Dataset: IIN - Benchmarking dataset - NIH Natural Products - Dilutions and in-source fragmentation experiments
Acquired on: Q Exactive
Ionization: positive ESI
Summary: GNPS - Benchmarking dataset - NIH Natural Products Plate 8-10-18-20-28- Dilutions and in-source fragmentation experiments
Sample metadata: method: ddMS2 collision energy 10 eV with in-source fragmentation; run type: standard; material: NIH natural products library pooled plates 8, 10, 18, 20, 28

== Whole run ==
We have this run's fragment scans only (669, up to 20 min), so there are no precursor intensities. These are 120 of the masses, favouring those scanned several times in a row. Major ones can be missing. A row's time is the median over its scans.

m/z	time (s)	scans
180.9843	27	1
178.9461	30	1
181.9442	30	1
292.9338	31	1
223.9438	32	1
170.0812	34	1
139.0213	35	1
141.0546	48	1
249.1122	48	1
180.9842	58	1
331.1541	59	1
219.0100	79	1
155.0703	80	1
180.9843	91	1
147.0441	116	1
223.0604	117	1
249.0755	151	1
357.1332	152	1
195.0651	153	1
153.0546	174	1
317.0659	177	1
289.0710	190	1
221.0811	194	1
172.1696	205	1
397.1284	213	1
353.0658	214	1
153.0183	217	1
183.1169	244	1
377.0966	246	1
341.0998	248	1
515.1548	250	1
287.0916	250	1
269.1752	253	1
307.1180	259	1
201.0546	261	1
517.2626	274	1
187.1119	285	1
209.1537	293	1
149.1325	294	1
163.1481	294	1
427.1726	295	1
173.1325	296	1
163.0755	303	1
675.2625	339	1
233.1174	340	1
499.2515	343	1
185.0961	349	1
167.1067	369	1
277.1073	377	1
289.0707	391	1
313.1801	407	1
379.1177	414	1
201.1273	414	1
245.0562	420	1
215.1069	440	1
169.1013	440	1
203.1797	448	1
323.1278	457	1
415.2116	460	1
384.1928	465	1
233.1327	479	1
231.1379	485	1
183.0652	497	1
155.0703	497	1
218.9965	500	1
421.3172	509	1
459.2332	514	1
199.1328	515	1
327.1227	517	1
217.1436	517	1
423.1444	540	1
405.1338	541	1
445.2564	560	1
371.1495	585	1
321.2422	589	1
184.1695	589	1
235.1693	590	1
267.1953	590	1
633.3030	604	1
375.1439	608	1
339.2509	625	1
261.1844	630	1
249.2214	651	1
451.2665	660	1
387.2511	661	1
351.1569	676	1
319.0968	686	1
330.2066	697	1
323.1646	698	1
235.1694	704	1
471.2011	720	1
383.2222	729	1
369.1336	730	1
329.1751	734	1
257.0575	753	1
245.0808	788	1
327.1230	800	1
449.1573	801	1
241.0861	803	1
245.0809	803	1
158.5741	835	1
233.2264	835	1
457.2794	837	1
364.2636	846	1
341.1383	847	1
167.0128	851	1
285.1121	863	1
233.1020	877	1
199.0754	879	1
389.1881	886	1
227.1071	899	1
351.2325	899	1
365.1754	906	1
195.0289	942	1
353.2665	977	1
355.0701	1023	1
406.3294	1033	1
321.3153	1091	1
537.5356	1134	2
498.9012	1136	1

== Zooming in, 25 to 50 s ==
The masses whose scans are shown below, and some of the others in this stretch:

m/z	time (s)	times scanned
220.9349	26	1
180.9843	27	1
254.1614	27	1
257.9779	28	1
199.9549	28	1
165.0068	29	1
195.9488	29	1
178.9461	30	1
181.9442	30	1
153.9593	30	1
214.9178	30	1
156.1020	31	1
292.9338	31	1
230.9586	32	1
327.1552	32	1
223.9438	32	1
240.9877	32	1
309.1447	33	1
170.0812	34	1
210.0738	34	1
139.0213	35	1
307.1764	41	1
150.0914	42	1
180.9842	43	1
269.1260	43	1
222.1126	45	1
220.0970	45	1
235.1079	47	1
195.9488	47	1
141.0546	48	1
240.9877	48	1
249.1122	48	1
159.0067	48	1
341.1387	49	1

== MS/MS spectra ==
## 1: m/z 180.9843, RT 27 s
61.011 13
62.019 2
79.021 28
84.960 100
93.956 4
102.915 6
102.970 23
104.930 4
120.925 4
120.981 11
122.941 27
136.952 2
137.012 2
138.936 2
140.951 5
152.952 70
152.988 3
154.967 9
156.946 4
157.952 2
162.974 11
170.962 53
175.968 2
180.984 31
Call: Reads as inorganic or metal-containing ion. (p = 0.80)

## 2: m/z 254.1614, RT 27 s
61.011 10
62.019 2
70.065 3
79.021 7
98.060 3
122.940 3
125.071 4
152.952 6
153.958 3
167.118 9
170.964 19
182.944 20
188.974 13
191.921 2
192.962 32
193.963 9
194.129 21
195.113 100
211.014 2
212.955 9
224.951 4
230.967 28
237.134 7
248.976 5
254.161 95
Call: Best ion formula, uncertain: C11H20N5O2+. The call may need more than this one scan.

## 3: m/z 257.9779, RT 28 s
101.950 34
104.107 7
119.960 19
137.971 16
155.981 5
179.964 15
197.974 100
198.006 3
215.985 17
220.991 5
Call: Reads as inorganic or metal-containing ion. (p = 0.80)

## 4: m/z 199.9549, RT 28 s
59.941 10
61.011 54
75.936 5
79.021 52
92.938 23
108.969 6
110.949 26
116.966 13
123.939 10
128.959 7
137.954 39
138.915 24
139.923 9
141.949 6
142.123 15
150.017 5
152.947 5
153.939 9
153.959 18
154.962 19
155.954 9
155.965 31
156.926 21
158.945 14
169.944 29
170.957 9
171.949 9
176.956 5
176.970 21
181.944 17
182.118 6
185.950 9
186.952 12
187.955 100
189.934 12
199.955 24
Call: Reads as inorganic or metal-containing ion. (p = 0.65)

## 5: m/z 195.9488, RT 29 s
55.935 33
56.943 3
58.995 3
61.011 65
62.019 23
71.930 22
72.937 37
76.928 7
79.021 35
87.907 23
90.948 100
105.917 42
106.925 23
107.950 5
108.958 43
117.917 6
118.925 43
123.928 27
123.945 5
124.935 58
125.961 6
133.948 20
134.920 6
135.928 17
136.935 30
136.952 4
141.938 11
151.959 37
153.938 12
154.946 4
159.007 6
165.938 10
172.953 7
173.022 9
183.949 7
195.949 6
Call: Reads as inorganic or metal-containing ion. (p = 0.80)

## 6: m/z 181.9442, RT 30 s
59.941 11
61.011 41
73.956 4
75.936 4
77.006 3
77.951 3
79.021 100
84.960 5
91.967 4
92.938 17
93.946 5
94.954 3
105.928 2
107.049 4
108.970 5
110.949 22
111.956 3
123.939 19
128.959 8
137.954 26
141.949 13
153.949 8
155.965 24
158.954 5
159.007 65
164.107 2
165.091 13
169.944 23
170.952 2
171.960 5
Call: Reads as inorganic or metal-containing ion. (p = 0.80)

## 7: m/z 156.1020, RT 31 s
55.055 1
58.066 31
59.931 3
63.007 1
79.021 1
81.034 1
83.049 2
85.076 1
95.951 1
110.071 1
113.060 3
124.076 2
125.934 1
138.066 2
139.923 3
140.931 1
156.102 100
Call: Composition C8H14NO2+; not identified further. (p = 0.99).
Annotated peaks:
  156.102 precursor
  124.076 C7H10NO+ (CH4O lost)
  113.060 C6H9O2+ (C2H5N lost)
  83.049 C5H7O+ (C3H7NO lost)
  81.034 C5H5O+ (C3H9NO lost)
  58.066 C3H8N+ (C5H6O2 lost)

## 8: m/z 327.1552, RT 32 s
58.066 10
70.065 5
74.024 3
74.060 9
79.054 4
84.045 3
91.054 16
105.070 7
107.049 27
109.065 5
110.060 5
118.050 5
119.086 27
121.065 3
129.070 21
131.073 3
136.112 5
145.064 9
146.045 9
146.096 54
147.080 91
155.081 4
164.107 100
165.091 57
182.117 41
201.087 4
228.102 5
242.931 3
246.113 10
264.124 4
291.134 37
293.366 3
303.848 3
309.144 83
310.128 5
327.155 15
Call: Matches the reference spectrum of 4-amino-2-hydroxy-5-[[1-hydroxy-1-(5-oxo-6-bicyclo[4.1.0]hept-3-enyl)propan-2-yl]amino]-5-oxopentanoic acid. Formula C15H22N2O6, ion [M+H]+, structure CC(N=C(O)C(N)CC(O)C(=O)O)C(O)C12CC1CC=CC2=O. Ambiguous: CC(NC(=O)C(N)CC(O)C(=O)O)C(O)C12CC1C=CCC2=O fits too. Class: Carboxylic acids and derivatives.
Annotated peaks:
  327.155 precursor
  310.128 C15H20NO6+ (NH3 lost)
  309.144 C15H21N2O5+ (H2O lost)
  291.134 C15H19N2O4+ (2 H2O lost)
  264.124 C14H18NO4+ (CH5NO2 lost)
  246.113 C14H16NO3+
  228.102 C14H14NO2+
  201.087 C8H13N2O4+
  182.117 C10H16NO2+
  165.091 C10H13O2+
  164.107 C10H14NO+
  147.080 C10H11O+
  146.096 C10H12N+
  146.045 C5H8NO4+
  136.112 C9H14N+
  129.070 C10H9+
  121.065 C8H9O+
  119.086 C9H11+
  118.050 C4H8NO3+
  110.060 C6H8NO+
  109.065 C7H9O+
  107.049 C7H7O+
  105.070 C8H9+
  91.054 C7H7+
  84.045 C4H6NO+
  79.054 C6H7+
  74.060 C3H8NO+
  74.024 C2H4NO2+
  70.065 C4H8N+
  58.066 C3H8N+

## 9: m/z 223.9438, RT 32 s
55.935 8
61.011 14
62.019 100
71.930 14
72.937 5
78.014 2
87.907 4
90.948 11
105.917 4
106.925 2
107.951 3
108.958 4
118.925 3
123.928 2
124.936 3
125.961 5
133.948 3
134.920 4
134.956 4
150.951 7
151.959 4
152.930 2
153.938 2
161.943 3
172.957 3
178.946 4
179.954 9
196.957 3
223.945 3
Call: Reads as inorganic or metal-containing ion. (p = 0.80)

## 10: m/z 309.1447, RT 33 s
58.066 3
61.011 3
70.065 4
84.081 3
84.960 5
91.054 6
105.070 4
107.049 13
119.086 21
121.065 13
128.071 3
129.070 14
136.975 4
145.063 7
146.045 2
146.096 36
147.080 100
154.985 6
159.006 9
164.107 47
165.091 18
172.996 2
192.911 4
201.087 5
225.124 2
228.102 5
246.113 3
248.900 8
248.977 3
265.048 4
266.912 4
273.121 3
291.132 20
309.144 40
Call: Elutes with scan 8, and the two masses fit one molecule, C15H22N2O6, as [M+H]+ there and [M+H-H2O]+ here. That would make the ion C15H21N2O5+.
Annotated peaks:
  309.144 precursor
  228.102 C14H14NO2+
  201.087 C8H13N2O4+
  165.091 C10H13O2+
  164.107 C10H14NO+
  147.080 C10H11O+
  146.096 C10H12N+
  129.070 C10H9+
  121.065 C8H9O+
  119.086 C9H11+
  107.049 C7H7O+
  105.070 C8H9+
  91.054 C7H7+
  70.065 C4H8N+

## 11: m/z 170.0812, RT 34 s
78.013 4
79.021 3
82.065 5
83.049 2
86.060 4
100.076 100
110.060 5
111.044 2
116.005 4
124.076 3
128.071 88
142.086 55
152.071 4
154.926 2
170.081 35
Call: Composition C8H12NO3+; not identified further. (p = 1.00).
Annotated peaks:
  170.081 precursor
  152.071 C8H10NO2+ (H2O lost)
  142.086 C7H12NO2+ (CO lost)
  128.071 C6H10NO2+ (C2H2O lost)
  110.060 C6H8NO+ (C2H4O2 lost)
  100.076 C5H10NO+ (C3H2O2 lost)
  86.060 C4H8NO+ (C4H4O2 lost)
  82.065 C5H8N+ (C3H4O3 lost)
Ranked candidates for C8H13NO4 [M+H-H2O]+:
  Alaremycin 2, CC(=O)NC(C)C(=O)CCC(=O)O 0.12
  4-acetamido-5-oxohexanoic acid, CC(=O)NC(CCC(=O)O)C(C)=O 0.04
  2-acetamido-5-oxohexanoic acid, CC(=O)CCC(NC(C)=O)C(=O)O 0.03
  something else 0.81

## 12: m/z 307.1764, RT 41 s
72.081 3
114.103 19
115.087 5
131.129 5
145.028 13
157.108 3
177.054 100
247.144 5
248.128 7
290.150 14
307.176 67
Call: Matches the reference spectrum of Feruloyl agmatine. Formula C15H22N4O3, ion [M+H]+, structure COc1cc(C=CC(=O)NCCCCN=C(N)N)ccc1O. Regioisomers cannot be ruled out by MS2. Class: Phenylpropanoids and polyketides / Cinnamic acids and derivatives.
Annotated peaks:
  307.176 precursor
  177.054 C10H9O3+ feruloyl acylium
  145.028 C9H5O2+
  131.129 C5H15N4+
  114.103 C5H12N3+
  72.081 C4H10N+

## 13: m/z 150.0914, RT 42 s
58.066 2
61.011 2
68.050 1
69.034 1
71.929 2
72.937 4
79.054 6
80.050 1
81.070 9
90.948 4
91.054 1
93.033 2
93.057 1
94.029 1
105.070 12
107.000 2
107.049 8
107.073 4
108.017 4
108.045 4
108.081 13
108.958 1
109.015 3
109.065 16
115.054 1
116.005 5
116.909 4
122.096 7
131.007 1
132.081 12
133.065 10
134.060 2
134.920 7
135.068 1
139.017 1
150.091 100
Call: Composition C9H12NO+; not identified further. (p = 1.00).
Annotated peaks:
  150.091 precursor
  134.060 C8H8NO+ (CH4 lost)
  133.065 C9H9O+ (NH3 lost)
  132.081 C9H10N+ (H2O lost)
  122.096 C8H12N+ (CO lost)
  115.054 C9H7+ (H2O + NH3 lost)
  109.065 C7H9O+ (C2H3N lost)
  108.081 C7H10N+ (C2H2O lost)
  108.045 C6H6NO+ (C3H6 lost)
  107.049 C7H7O+ (C2H5N lost)
  105.070 C8H9+ (CH3NO lost)
  94.029 C5H4NO+ (C4H8 lost)
  93.033 C6H5O+ (C3H7N lost)
  91.054 C7H7+ (C2H5NO lost)
  81.070 C6H9+ (C3H3NO lost)
  80.050 C5H6N+ (C4H6O lost)
  79.054 C6H7+ (C3H5NO lost)
  69.034 C4H5O+ (C5H7N lost)
  68.050 C4H6N+ (C5H6O lost)
  58.066 C3H8N+ (C6H4O lost)

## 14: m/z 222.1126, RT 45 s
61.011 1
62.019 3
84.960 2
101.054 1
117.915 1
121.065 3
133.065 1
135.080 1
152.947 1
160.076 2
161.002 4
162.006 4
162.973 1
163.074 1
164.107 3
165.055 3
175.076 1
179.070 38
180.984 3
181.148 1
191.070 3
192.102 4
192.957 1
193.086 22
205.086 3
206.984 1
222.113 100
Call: Level 3: C12H15NO3 | [M+H]+ | hydrocotarnine or isomer | COc1c2c(cc3c1OCO3)CCN(C)C2. Belongs to Organoheterocyclic compounds > Tetrahydroisoquinolines.
Annotated peaks:
  222.113 precursor
  205.086 C12H13O3+ (NH3 lost)
  193.086 C11H13O3+ (CH3N lost)
  192.102 C11H14NO2+ (CH2O lost)
  191.070 C11H11O3+ (CH5N lost)
  179.070 C10H11O3+ (C2H5N lost)
  165.055 C9H9O3+ (C3H7N lost)
  164.107 C10H14NO+ (C2H2O2 lost)

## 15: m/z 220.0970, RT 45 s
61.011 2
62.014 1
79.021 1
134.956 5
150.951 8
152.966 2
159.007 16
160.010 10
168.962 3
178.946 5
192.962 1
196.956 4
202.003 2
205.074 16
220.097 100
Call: Best ion formula, uncertain: C12H14NO3+.

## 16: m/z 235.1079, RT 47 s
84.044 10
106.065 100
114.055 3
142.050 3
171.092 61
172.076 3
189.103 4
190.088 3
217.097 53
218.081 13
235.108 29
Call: Composition C12H15N2O3+; not identified further. (p = 0.99).
Annotated peaks:
  235.108 precursor
  218.081 C12H12NO3+ (NH3 lost)
  217.097 C12H13N2O2+ (H2O lost)
  189.103 C11H13N2O+ (CH2O2 lost)
  171.092 C11H11N2+ (CH2O2 + H2O lost)
  106.065 C7H8N+
  84.044 C4H6NO+

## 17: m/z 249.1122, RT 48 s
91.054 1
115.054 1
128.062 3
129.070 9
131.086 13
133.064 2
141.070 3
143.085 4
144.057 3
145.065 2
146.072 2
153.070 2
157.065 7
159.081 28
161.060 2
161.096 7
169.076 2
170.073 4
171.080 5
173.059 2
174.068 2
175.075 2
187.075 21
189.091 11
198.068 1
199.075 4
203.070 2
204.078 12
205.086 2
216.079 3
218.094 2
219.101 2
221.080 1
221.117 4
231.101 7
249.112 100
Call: Composition C14H17O4+; not identified further. (p = 1.00).
Annotated peaks:
  249.112 precursor
  231.101 C14H15O3+ (H2O lost)
  221.117 C13H17O3+ (CO lost)
  221.080 C12H13O4+ (C2H4 lost)
  219.101 C13H15O3+ (CH2O lost)
  216.079 C13H12O3+•
  205.086 C12H13O3+ (C2H4O lost)
  204.078 C12H12O3+•
  203.070 C12H11O3+ (C2H6O lost)
  199.075 C13H11O2+
  189.091 C12H13O2+ (C2H4O2 lost)
  187.075 C12H11O2+ (C2H6O2 lost)
  175.075 C11H11O2+ (C3H6O2 lost)
  173.059 C11H9O2+ (C3H8O2 lost)
  171.080 C12H11O+ (C2H6O3 lost)
  170.073 C12H10O+•
  161.096 C11H13O+ (C3H4O3 lost)
  161.060 C10H9O2+ (C4H8O2 lost)
  159.081 C11H11O+ (C3H6O3 lost)
  157.065 C11H9O+ (C3H8O3 lost)
  153.070 C12H9+
  145.065 C10H9O+
  144.057 C10H8O+•
  143.085 C11H11+
  141.070 C11H9+
  133.064 C9H9O+
  131.086 C10H11+
  129.070 C10H9+
  128.062 C10H8+•
  115.054 C9H7+
  91.054 C7H7+

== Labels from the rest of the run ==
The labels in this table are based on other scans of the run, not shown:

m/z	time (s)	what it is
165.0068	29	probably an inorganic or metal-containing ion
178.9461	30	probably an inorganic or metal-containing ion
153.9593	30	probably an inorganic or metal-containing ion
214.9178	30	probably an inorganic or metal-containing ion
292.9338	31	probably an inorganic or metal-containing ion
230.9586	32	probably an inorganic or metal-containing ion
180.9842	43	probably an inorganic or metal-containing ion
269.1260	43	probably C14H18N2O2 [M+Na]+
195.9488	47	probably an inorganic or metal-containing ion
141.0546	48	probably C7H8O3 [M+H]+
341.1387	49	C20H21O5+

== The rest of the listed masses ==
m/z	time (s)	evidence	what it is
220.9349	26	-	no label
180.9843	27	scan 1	probably an inorganic or metal-containing ion
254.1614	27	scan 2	tentatively C11H20N5O2+
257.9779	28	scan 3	probably an inorganic or metal-containing ion
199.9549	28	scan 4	probably an inorganic or metal-containing ion
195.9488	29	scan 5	probably an inorganic or metal-containing ion
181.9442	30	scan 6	probably an inorganic or metal-containing ion
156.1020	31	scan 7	C8H14NO2+
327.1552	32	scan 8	putatively 4-amino-2-hydroxy-5-[[1-hydroxy-1-(5-oxo-6-bicyclo[4.1.0]hept-3-enyl)propan-2-yl]amino]-5-oxopentanoic acid or an isomer, C15H22N2O6 [M+H]+
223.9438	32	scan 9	probably an inorganic or metal-containing ion
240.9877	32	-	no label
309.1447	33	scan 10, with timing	probably [M+H-H2O]+ of the molecule that gives 327.1552 (C15H22N2O6)
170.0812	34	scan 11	C8H12NO3+
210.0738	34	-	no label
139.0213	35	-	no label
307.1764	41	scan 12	putatively Feruloyl agmatine, C15H22N4O3 [M+H]+
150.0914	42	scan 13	C9H12NO+
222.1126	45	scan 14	tentatively hydrocotarnine or an isomer, C12H15NO3 [M+H]+
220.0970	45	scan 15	tentatively C12H14NO3+
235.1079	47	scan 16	C12H15N2O3+
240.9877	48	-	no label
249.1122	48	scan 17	C14H17O4+
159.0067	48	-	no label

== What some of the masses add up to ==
- At 32 s, 2 masses probably come from one molecule, putatively 4-amino-2-hydroxy-5-[[1-hydroxy-1-(5-oxo-6-bicyclo[4.1.0]hept-3-enyl)propan-2-yl]amino]-5-oxopentanoic acid or an isomer (C15H22N2O6): 327.1552 [M+H]+ and 309.1447 [M+H-H2O]+.